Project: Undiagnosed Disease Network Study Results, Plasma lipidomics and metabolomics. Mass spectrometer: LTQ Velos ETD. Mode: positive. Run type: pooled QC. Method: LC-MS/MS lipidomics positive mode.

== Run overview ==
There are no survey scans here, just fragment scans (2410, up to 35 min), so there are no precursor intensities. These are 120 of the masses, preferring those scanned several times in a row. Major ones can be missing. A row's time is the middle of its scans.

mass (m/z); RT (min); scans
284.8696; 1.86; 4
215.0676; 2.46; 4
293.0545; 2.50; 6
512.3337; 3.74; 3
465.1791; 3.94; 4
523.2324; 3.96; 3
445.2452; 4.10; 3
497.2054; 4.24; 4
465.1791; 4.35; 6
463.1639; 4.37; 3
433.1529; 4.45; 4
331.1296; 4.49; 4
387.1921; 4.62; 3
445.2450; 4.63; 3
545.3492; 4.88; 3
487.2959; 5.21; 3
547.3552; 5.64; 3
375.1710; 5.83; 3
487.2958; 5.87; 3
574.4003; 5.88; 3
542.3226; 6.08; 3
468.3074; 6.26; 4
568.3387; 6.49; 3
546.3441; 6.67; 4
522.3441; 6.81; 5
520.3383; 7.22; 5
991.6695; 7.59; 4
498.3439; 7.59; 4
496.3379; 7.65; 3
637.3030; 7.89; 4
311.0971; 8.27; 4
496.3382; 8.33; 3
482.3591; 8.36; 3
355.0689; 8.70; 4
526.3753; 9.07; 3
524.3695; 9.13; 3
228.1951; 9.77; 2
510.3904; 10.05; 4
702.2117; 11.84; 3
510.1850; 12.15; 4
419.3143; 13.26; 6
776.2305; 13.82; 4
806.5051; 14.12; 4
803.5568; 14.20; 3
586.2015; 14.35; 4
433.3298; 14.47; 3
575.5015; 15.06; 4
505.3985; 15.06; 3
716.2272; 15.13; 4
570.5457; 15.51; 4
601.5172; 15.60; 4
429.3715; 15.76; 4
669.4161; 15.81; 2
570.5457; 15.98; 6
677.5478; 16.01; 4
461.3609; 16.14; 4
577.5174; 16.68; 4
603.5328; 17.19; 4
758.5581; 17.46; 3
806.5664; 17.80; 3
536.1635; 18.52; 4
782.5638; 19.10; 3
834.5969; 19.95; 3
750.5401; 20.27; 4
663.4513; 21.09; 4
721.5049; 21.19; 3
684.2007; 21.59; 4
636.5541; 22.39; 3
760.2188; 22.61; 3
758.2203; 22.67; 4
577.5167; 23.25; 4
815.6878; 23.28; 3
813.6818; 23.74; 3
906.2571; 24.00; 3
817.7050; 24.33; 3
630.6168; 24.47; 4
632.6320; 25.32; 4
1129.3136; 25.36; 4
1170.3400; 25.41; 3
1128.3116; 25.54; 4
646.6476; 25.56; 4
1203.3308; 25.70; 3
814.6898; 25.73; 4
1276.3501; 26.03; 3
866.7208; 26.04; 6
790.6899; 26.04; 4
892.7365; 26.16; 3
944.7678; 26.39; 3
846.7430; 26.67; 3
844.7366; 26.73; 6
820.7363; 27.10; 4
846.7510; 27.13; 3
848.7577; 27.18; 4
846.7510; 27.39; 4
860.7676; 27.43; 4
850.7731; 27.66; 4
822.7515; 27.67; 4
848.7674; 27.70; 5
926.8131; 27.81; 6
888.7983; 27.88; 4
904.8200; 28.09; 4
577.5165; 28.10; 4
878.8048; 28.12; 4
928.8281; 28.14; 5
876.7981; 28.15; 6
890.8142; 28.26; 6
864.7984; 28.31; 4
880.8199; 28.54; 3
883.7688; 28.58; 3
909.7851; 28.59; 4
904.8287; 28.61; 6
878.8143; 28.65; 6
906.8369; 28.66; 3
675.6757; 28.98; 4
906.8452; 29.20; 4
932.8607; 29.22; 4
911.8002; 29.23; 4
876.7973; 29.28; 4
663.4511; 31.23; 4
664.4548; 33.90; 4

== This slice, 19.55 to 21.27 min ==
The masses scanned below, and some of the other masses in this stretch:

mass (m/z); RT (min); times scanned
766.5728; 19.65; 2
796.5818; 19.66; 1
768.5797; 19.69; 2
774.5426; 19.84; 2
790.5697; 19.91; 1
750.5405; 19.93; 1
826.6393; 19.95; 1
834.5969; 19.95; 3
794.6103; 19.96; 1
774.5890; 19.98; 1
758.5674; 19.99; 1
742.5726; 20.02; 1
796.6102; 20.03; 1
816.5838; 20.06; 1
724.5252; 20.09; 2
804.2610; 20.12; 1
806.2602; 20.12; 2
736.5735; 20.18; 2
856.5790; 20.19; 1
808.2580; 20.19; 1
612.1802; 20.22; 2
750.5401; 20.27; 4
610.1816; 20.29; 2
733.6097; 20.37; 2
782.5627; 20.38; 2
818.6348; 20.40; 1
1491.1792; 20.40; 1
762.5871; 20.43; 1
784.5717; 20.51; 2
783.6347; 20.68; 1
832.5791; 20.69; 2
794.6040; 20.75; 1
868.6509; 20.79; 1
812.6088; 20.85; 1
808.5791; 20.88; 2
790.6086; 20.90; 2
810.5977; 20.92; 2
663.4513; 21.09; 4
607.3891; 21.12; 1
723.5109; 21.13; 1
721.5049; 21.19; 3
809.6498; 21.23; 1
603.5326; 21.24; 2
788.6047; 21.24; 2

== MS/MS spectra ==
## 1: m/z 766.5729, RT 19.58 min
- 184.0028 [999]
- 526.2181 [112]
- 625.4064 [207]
A weak lead: PC 36:3, C44H82NO8P, [M+H-H2O]+.

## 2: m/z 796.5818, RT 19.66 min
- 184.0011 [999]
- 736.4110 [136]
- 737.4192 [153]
Tentative composition C45H83NO8P+.
Peaks:
- 184.0011 = C3H7NO6P+

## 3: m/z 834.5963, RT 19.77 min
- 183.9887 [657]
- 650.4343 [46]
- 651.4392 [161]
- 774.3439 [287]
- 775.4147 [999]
Tentative composition C48H85NO8P+. This scan alone may not settle the call. Much of the strong signal is not assigned to this ion.

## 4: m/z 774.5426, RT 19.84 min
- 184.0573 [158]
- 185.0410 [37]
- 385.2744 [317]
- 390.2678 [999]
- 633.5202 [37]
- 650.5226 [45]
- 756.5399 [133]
Tentative composition C45H77NO7P+.
Peaks:
- 385.2744 = C25H37O3+

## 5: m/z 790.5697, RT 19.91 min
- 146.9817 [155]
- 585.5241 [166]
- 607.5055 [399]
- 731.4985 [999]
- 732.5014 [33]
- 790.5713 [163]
C44H82NNaO7P+; most likely C44H82NO7P as [M+Na]+. No structure assigned.
Peaks:
- 790.5713 = C44H82NNaO7P+ (precursor)
- 731.4985 = C41H73NaO7P+ (loss of C3H9N)
- 585.5241 = C39H69O3+
- 146.9817 = C2H5NaO4P+

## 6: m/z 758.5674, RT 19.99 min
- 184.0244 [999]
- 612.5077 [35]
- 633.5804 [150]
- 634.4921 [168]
A weak lead: PC 34:2, C42H80NO8P, [M+H]+.
Peaks:
- 633.5804 = C41H77O4+ (loss of CH4NO4P)
- 184.0244 = C7H6NO5+

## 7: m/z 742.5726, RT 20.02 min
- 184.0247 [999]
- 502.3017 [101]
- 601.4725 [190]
Tentative composition C42H81NO7P+. This scan alone may not settle the call.

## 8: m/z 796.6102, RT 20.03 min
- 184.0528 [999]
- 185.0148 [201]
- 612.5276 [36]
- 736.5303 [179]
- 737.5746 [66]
A weak lead: PC O-38:5, C46H84NO7P, [M+H]+. The selected precursor is its M+2 isotope peak.

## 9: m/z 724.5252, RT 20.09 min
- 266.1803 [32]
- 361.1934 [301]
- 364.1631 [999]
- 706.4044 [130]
Ion formula C41H75NO7P+; adduct and structure open. This scan alone may not settle the call.

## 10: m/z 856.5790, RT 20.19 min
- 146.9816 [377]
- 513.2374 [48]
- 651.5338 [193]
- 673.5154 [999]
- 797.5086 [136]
A weak lead: PC 40:6, C48H84NO8P, [M+Na]+.
Peaks:
- 797.5086 = C45H75NaO8P+ (loss of C3H9N)
- 651.5338 = C43H71O4+
- 513.2374 = C27H39NaO6P+
- 146.9816 = C2H5NaO4P+

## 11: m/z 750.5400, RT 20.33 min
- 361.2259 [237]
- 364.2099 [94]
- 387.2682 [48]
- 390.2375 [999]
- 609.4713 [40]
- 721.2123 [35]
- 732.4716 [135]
Tentative composition C43H77NO7P+. This scan alone may not settle the call.

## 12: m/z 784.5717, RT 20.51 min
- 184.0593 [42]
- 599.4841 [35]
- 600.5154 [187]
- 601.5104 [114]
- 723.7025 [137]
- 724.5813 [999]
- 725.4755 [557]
Tentative composition C42H82NNaO8P+. The selected precursor is its M+2 isotope peak.

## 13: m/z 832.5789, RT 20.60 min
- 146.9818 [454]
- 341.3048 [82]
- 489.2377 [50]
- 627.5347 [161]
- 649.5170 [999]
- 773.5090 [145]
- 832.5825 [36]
A weak lead: PC 38:4, C46H84NO8P, [M+Na]+.
Peaks:
- 832.5825 = C46H84NNaO8P+ (precursor)
- 773.5090 = C43H75NaO8P+ (loss of C3H9N)
- 627.5347 = C41H71O4+
- 489.2377 = C25H39NaO6P+
- 341.3048 = C21H41O3+
- 146.9818 = C2H5NaO4P+

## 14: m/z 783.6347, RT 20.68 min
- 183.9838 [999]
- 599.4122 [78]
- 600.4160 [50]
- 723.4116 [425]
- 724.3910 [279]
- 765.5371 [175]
Ion formula C45H88N2O6P+; adduct and structure open. This scan alone may not settle the call. Much of the strong signal is not assigned to this ion.

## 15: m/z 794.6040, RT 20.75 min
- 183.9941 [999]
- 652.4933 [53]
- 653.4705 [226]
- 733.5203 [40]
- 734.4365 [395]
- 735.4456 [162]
A weak lead: PC 38:3, C46H86NO8P, [M+H-H2O]+.

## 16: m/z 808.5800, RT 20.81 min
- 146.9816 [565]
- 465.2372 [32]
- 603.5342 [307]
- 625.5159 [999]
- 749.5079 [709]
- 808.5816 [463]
Ion formula C44H84NNaO8P+; adduct and structure open.
Peaks:
- 808.5816 = C44H84NNaO8P+ (precursor)
- 749.5079 = C41H75NaO8P+ (loss of C3H9N)
- 603.5342 = C39H71O4+
- 146.9816 = C2H5NaO4P+

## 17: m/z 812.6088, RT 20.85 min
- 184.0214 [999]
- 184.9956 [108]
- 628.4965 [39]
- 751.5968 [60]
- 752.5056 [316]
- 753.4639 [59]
Tentative composition C44H88NNaO8P+. This scan alone may not settle the call.
Peaks:
- 751.5968 = C43H85NaO6P+ (loss of CH3NO2)
- 184.0214 = C5H7NNaO5+

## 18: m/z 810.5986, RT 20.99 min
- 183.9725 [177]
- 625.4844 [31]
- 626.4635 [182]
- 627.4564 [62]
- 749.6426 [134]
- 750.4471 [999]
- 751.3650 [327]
Ion formula C46H85NO8P+; adduct and structure open. This scan alone may not settle the call. Much of the strong signal is not assigned to this ion.

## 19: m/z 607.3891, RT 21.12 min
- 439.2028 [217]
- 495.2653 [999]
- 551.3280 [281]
C38H56O4P+; most likely C38H55O4P as [M+H]+. No structure assigned.
Candidates for C38H55O4P [M+H]+, with the chance of each:
- CC(C)(C)c1ccc(OP(=O)(Oc2ccc(C(C)(C)C)cc2C(C)(C)C)Oc2ccc(C(C)(C)C)cc2C(C)(C)C)cc1 (in silico) 0.16
- (2-tert-butylphenyl) bis(2,4-ditert-butylphenyl) phosphate, CC(C)(C)c1ccc(OP(=O)(Oc2ccccc2C(C)(C)C)Oc2ccc(C(C)(C)C)cc2C(C)(C)C)c(C(C)(C)C)c1 0.04
- not listed 0.80
Peaks:
- 551.3280 = C34H48O4P+ (loss of C4H8)
- 495.2653 = C30H40O4P+ (loss of C8H16)
- 439.2028 = C26H32O4P+ (loss of C12H24)

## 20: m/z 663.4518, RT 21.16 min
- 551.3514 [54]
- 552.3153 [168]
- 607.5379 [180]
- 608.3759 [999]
Ion formula C42H64O4P+; adduct and structure open. This scan alone may not settle the call. Much of the strong signal is not assigned to this ion.

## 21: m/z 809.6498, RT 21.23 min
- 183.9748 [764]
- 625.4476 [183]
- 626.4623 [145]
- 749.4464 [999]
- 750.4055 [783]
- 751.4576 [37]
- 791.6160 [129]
Tentative composition C47H90N2O6P+. This scan alone may not settle the call. Much of the strong signal is not assigned to this ion.

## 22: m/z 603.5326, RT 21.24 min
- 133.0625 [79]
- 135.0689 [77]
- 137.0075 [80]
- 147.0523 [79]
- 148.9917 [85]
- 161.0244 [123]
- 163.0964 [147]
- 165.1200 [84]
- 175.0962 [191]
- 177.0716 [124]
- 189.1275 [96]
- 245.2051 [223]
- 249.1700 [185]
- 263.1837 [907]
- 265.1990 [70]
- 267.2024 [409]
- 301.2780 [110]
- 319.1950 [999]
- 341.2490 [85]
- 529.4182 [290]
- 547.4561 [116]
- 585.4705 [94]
Tentative composition C39H71O4+. This scan alone may not settle the call. Much of the strong signal is not assigned to this ion.

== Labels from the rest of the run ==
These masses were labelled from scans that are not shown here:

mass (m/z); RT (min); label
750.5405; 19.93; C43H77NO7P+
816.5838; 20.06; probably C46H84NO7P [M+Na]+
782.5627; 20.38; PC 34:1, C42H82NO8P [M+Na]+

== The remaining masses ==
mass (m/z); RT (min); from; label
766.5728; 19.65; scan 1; tentatively PC 36:3, C44H82NO8P [M+H-H2O]+
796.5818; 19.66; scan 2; tentatively C45H83NO8P+
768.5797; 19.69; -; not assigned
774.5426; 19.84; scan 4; tentatively C45H77NO7P+
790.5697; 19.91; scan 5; probably C44H82NO7P [M+Na]+
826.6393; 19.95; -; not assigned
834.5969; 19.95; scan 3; tentatively C48H85NO8P+ (the spectrum may be mixed)
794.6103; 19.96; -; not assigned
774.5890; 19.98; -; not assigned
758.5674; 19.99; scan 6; tentatively PC 34:2, C42H80NO8P [M+H]+
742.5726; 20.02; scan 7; tentatively C42H81NO7P+
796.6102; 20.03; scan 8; perhaps an isotope peak of C46H85NO7P+
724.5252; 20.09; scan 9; probably C41H75NO7P+
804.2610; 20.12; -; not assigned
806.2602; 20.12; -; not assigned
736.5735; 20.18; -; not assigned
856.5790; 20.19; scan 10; tentatively PC 40:6, C48H84NO8P [M+Na]+
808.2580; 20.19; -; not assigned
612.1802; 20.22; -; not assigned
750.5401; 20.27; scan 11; tentatively C43H77NO7P+
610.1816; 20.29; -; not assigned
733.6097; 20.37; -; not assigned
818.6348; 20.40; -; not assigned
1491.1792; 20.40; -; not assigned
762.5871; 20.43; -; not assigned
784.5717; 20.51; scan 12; perhaps an isotope peak of C42H82NNaO8P+
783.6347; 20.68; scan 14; probably C45H88N2O6P+ (the spectrum may be mixed)
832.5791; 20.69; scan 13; tentatively PC 38:4, C46H84NO8P [M+Na]+
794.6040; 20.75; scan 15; tentatively PC 38:3, C46H86NO8P [M+H-H2O]+
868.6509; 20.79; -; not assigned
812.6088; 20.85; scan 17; tentatively C44H88NNaO8P+
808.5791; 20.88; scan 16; C44H84NNaO8P+
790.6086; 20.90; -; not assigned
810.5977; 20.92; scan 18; probably C46H85NO8P+ (the spectrum may be mixed)
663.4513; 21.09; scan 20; probably C42H64O4P+ (the spectrum may be mixed)
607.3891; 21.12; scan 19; probably C38H55O4P [M+H]+
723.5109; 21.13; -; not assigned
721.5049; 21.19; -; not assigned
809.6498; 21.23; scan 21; tentatively C47H90N2O6P+ (the spectrum may be mixed)
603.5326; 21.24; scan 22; tentatively C39H71O4+ (the spectrum may be mixed)
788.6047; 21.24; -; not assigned